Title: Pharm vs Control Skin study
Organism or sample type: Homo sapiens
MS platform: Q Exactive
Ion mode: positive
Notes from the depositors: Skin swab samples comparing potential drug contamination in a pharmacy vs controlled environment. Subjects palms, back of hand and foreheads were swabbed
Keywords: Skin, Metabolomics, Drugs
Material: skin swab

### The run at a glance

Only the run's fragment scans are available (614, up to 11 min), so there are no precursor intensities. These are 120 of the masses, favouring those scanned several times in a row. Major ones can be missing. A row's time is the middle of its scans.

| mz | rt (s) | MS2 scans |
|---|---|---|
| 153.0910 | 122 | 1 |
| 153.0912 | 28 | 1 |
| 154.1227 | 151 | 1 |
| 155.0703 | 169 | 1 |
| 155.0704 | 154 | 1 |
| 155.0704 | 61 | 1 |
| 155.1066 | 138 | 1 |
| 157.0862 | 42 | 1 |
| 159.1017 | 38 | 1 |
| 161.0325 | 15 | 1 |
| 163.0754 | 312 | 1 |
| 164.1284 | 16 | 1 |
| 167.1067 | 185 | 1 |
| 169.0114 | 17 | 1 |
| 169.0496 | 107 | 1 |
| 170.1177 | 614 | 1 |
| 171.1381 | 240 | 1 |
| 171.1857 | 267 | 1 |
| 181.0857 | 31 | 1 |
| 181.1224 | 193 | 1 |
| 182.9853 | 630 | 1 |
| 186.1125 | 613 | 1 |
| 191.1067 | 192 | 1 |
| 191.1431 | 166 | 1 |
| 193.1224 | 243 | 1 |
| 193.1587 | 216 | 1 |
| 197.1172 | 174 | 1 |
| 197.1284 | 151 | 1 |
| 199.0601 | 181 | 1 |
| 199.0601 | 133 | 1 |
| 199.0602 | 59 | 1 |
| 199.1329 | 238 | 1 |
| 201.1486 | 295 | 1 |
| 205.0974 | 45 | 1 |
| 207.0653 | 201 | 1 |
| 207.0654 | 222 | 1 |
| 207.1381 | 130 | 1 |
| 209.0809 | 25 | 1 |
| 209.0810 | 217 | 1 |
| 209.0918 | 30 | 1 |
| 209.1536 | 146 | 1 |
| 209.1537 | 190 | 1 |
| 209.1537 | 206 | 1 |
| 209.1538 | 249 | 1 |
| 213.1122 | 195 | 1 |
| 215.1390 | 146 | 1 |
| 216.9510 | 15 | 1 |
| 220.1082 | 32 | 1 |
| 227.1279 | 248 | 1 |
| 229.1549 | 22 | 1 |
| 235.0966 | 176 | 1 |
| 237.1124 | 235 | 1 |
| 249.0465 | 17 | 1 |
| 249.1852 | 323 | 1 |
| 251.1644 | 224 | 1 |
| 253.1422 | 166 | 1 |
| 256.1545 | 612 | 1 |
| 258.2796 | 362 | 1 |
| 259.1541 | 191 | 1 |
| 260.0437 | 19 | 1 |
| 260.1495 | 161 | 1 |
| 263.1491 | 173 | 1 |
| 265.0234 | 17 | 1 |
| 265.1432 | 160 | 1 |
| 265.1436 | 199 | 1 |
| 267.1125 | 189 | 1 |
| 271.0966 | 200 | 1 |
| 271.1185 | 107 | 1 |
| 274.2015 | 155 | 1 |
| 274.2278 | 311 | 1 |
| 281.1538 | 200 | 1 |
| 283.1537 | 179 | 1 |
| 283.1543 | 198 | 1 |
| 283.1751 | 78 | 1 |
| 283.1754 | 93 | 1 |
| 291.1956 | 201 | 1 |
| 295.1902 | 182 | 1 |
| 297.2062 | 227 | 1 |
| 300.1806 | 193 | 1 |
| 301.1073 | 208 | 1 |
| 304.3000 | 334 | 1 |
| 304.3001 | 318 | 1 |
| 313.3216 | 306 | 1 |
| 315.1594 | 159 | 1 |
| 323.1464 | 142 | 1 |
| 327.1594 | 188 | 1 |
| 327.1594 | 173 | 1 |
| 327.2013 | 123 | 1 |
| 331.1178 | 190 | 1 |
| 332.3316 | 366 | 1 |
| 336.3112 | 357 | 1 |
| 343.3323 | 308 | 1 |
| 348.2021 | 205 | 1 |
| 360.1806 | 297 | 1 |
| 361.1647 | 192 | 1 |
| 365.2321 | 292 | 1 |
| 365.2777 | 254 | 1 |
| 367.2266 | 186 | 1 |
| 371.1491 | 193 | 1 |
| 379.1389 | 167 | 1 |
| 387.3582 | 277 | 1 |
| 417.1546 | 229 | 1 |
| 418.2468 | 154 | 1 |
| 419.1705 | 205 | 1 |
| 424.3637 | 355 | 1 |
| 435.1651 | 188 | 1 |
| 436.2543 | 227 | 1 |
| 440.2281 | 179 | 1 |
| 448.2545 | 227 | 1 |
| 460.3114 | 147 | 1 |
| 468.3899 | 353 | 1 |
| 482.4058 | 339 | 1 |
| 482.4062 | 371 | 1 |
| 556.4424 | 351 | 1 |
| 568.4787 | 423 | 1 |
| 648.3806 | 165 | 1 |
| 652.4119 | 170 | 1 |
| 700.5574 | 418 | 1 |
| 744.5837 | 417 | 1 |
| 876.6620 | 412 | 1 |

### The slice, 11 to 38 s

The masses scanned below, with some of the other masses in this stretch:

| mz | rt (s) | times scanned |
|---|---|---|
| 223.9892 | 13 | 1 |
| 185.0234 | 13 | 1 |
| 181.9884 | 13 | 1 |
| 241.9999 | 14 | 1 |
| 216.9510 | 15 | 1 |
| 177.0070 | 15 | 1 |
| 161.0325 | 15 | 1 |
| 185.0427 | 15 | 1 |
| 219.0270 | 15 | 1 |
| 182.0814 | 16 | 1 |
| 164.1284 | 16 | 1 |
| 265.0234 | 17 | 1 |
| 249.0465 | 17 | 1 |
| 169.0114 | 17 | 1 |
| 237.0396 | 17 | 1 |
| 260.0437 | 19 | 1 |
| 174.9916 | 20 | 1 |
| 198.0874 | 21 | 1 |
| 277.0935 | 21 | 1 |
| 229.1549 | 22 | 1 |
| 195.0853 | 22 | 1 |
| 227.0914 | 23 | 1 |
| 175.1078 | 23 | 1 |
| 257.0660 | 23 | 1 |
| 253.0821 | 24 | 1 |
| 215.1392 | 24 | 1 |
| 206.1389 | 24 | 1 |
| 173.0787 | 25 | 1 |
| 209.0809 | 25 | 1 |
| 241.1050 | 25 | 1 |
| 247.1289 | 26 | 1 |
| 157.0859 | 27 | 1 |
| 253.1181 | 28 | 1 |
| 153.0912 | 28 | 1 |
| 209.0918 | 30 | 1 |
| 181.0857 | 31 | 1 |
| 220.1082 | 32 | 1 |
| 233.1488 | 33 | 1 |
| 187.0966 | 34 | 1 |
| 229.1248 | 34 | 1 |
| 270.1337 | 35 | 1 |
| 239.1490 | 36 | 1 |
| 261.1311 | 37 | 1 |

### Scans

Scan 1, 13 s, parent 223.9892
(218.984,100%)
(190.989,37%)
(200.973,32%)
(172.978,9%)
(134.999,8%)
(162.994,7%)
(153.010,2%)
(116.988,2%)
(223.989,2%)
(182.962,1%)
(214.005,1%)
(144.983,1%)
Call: Likely metal adduct ion.

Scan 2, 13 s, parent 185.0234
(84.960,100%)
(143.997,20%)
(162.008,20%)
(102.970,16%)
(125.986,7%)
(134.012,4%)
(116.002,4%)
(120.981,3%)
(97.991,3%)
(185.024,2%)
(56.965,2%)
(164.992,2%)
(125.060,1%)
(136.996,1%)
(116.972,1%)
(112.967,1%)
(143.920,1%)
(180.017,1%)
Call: Reads as calcium adduct ion (CaC5H9N2O3+).

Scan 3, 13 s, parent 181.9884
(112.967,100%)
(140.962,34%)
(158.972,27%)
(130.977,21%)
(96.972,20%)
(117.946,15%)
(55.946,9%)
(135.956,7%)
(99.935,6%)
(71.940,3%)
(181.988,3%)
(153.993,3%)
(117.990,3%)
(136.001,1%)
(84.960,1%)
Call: Likely inorganic or metal-containing ion.

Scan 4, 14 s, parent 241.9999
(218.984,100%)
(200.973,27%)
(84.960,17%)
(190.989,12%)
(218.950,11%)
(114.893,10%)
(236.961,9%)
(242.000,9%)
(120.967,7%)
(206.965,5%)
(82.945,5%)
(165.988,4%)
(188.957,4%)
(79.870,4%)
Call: Likely inorganic or metal-containing ion.

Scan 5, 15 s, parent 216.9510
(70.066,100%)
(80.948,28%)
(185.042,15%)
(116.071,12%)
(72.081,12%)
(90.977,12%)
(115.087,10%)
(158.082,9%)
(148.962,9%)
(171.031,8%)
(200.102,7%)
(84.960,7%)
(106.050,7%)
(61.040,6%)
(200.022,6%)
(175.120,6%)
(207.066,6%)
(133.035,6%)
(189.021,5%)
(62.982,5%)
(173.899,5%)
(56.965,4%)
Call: Likely inorganic or metal-containing ion. This scan alone may not settle the call.

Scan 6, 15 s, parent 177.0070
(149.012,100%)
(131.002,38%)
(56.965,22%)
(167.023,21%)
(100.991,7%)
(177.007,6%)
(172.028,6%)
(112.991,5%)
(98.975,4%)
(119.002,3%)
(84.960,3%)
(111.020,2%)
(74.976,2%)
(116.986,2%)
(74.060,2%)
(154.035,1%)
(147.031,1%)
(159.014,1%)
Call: Reads as calcium adduct ion (CaC4H9O5+).

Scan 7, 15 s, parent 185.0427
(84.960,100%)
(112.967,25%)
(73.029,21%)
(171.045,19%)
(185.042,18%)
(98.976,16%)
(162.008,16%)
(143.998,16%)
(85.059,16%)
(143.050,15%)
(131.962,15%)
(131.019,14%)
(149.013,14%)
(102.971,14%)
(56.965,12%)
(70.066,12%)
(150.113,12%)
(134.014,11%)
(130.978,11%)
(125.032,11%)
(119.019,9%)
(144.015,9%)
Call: Formula: undetermined. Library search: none.

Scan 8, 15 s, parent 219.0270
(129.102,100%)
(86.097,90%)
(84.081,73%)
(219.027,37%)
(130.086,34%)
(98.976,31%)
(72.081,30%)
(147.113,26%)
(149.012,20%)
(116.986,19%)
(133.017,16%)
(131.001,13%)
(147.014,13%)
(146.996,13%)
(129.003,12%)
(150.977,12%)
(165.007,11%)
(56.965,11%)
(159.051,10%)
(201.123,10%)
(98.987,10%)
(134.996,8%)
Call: Formula: undetermined. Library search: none.

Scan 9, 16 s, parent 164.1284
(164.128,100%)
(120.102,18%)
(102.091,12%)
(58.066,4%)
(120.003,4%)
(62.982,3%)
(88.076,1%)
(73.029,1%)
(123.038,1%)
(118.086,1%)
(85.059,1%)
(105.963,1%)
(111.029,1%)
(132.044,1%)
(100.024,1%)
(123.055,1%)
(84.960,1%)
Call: Fragments: 120.102 C5H14NO2+, 102.091 C5H12NO+, 88.076 C4H10NO+, 58.066 C3H8N+. [M]+ of C7H18NO3, probably tris(2-hydroxyethyl)-methylazanium, C[N+](CCO)(CCO)CCO. Class: Organonitrogen compounds.
Possible structures for C7H18NO3 [M]+ (probability):
- tris(2-hydroxyethyl)-methylazanium, C[N+](CCO)(CCO)CCO 0.72
- other 0.28

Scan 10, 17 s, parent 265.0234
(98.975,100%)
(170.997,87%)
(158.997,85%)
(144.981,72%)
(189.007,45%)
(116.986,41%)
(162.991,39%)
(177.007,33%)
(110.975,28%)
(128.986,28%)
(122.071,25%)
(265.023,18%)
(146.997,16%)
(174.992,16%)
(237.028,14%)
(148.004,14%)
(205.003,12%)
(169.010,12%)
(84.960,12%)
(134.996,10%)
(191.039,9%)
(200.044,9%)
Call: Reads as calcium adduct ion (CaC7H13O8+).

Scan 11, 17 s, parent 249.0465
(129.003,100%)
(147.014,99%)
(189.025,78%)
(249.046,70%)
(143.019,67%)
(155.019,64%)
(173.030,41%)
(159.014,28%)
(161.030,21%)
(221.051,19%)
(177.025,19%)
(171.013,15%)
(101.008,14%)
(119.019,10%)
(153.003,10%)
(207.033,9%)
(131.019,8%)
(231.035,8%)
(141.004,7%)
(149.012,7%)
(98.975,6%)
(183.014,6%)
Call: Neutral losses: CO to 221.051, C2H4O2 to 189.025. Formula: undetermined. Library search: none.

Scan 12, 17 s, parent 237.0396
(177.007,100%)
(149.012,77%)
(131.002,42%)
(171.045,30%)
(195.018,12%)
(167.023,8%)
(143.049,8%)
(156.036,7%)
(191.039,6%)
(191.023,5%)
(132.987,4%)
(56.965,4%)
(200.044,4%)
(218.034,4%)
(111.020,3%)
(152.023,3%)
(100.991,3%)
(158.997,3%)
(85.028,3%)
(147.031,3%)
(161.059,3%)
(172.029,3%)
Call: Likely metal adduct ion.

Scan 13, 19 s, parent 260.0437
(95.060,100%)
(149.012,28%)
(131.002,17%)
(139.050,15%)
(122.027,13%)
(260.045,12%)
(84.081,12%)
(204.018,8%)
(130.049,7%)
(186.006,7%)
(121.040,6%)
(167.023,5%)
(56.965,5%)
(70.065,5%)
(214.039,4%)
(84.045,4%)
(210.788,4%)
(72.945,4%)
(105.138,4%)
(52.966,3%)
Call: Neutral losses: C5H7NO3 to 131.002. Fragments with one fitting formula: 139.050 C6H7N2O2+, 95.060 C5H7N2+, 84.081 C5H10N+. Formula: undetermined. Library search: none.

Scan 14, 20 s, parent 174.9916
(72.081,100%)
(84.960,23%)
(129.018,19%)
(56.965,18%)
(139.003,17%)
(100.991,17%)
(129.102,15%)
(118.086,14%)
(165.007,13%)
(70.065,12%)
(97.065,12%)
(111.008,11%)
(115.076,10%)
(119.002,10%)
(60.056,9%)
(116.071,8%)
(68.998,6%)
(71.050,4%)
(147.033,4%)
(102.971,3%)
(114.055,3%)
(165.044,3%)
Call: Neutral losses: C2H2O3 to 100.991. Fragments with one fitting formula: 129.018 C5H5O4+, 111.008 C5H3O3+. Formula: undetermined. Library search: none.

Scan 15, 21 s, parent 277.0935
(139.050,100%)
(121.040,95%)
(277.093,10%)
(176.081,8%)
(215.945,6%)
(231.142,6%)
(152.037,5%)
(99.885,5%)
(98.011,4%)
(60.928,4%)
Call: Fragment formulas: 176.081 C9H10N3O+, 139.050 C6H7N2O2+, 121.040 C6H5N2O+. Tentative composition C12H13N4O4+.

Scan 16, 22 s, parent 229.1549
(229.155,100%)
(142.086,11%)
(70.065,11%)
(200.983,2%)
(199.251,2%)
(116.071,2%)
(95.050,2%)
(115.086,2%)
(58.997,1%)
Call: Assigned ions: 142.086 C7H12NO2+, 116.071 C5H10NO2+, 70.065 C4H8N+. Tentative composition C11H21N2O3+. Class: Carboxylic acids and derivatives.
Possible structures for C11H20N2O3 [M+H]+ (probability):
- CCCC=CC(=O)NC(CCCN)C(=O)O (in silico) 0.19
- other 0.81

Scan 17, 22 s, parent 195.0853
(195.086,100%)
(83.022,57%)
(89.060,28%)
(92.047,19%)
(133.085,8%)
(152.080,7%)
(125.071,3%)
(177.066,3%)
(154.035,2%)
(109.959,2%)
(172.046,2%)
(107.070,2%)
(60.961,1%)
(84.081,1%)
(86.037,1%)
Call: Neutral losses: HNCO to 152.080. Assigned ions: 92.047 C4H7NNa+, 89.060 C4H9O2+. Likely formula C6H12N4O2 ([M+Na]+, ion C6H12N4NaO2+).
Possible structures for C6H12N4O2 [M+Na]+ (probability):
- NC(=O)NC1CCCN1C(N)=O (in silico) 0.16
- Crotonylidene diurea, CC1CC(NC(N)=O)NC(=O)N1 0.10
- other 0.74

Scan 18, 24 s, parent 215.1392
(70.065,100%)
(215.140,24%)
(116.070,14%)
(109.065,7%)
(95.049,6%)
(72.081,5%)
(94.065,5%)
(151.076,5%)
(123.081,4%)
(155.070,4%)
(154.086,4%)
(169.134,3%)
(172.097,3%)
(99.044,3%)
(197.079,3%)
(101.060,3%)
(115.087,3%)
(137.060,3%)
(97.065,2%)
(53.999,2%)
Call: Likely formula C10H18N2O3 ([M+H]+, ion C10H19N2O3+). Class: Carboxylic acids and derivatives.
Possible structures for C10H18N2O3 [M+H]+ (probability):
- H-Pro-Val-OH, CC(C)C(NC(=O)C1CCCN1)C(=O)O 0.11
- other 0.89

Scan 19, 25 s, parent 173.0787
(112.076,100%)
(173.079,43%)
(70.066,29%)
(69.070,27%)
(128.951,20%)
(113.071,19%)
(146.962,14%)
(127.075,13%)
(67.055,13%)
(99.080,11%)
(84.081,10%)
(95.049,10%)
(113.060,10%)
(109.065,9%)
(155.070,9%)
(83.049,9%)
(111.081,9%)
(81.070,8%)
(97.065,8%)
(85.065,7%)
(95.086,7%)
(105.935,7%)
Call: Fragments with one fitting formula: 155.070 C8H11O3+, 113.071 C5H9N2O+, 70.066 C4H8N+. Often a marker: 70.066 (proline immonium); isomers are possible. Formula: undetermined. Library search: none.

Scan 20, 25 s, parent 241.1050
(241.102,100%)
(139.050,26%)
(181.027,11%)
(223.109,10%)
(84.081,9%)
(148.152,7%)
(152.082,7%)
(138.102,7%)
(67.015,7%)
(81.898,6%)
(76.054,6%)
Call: Fragments with one fitting formula: 152.082 C7H10N3O+, 84.081 C5H10N+. Often a marker: 84.081 (lysine or pipecolate immonium); isomers are possible. Formula: undetermined. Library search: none.

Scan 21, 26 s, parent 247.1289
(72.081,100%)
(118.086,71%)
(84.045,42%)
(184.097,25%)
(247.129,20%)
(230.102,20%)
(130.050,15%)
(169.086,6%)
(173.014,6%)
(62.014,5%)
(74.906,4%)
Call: Neutral losses: NH3 to 230.102, C5H7NO3 to 118.086. Assigned ions: 118.086 C5H12NO2+, 84.045 C4H6NO+, 72.081 C4H10N+. [M+H]+ of C10H18N2O5, probably gamma-glutamylvaline, CC(C)C(NC(=O)CCC(N)C(=O)O)C(=O)O.
Possible structures for C10H18N2O5 [M+H]+ (probability):
- gamma-glutamylvaline, CC(C)C(NC(=O)CCC(N)C(=O)O)C(=O)O 0.70
- 2-amino-5-[[(1S)-1-carboxybutyl]amino]-5-oxopentanoic acid, CCCC(NC(=O)CCC(N)C(=O)O)C(=O)O 0.04
- other 0.26

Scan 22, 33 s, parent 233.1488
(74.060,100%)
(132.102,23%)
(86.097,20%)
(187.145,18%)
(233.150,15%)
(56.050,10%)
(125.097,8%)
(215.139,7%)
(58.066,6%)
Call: Neutral losses: CH2O2 to 187.145. Likely formula C10H20N2O4 ([M+H]+, ion C10H21N2O4+). Class: Carboxylic acids and derivatives.

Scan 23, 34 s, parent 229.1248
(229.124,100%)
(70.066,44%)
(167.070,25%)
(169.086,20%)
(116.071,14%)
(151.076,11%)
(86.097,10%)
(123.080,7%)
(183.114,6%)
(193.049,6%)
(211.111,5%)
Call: Fragments with one fitting formula: 123.080 C8H11O+. Formula: undetermined. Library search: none.

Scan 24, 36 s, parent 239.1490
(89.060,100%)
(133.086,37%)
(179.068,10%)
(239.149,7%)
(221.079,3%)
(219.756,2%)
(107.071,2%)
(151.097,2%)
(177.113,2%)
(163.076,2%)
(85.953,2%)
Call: Fragment formulas: 133.086 C6H13O3+, 89.060 C4H9O2+. [M+H]+ of C10H22O6, probably pentaethylene glycol, OCCOCCOCCOCCOCCO. Class: Organooxygen compounds.
Possible structures for C10H22O6 [M+H]+ (probability):
- pentaethylene glycol, OCCOCCOCCOCCOCCO 0.89
- other 0.11

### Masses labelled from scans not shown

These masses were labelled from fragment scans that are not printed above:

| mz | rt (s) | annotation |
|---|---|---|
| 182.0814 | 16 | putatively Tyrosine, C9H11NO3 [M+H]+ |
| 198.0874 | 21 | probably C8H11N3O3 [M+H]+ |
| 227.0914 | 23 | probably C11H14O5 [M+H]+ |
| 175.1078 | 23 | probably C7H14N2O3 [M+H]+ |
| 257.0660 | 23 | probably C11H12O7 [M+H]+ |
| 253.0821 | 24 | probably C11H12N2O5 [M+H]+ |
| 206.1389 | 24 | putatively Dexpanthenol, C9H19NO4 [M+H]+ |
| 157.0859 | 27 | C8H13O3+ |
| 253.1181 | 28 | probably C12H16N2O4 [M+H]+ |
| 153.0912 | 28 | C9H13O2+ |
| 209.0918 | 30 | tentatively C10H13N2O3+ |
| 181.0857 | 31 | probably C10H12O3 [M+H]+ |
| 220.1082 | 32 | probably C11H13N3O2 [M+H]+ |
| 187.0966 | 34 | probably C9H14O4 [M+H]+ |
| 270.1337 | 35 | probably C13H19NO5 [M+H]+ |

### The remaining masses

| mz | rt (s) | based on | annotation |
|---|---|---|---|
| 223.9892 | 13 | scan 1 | probably a metal adduct ion |
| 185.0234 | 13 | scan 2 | probably a calcium adduct ion |
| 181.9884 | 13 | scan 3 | probably an inorganic or metal-containing ion |
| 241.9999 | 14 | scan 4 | probably an inorganic or metal-containing ion |
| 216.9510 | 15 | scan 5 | probably an inorganic or metal-containing ion |
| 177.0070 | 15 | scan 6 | probably a calcium adduct ion |
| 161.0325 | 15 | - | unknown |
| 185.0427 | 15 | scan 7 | unknown |
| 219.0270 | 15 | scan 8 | unknown |
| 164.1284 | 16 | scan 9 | likely tris(2-hydroxyethyl)-methylazanium, C7H18NO3 [M]+, usually a lab contaminant |
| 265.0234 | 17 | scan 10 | probably a calcium adduct ion |
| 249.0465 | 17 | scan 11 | unknown |
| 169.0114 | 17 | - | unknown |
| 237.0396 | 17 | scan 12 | probably a metal adduct ion |
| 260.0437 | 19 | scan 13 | unknown |
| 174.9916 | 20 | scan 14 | unknown |
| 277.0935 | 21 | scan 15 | tentatively C12H13N4O4+ |
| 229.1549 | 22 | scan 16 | tentatively C11H21N2O3+ |
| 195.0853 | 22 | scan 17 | probably C6H12N4O2 [M+Na]+ |
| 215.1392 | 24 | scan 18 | probably C10H18N2O3 [M+H]+ |
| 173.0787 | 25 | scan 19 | unknown |
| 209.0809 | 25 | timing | probably [M+H-H2O]+ of the molecule that gives 227.0914 (C11H14O5) |
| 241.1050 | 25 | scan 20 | unknown |
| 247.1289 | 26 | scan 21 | likely gamma-glutamylvaline, C10H18N2O5 [M+H]+ |
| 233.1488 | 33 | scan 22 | probably C10H20N2O4 [M+H]+ |
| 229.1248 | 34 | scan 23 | unknown |
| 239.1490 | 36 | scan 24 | likely pentaethylene glycol, C10H22O6 [M+H]+, usually a lab contaminant |
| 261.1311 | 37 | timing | probably [M+Na]+ of the molecule that gives 239.1490 (likely pentaethylene glycol), usually a lab contaminant |

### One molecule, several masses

- At 23 s, 2 masses probably come from one molecule, C11H14O5: 227.0914 [M+H]+ and 209.0809 [M+H-H2O]+.
- At 36 s, 2 masses probably come from one molecule, likely pentaethylene glycol (C10H22O6), usually a lab contaminant: 239.1490 [M+H]+ and 261.1311 [M+Na]+.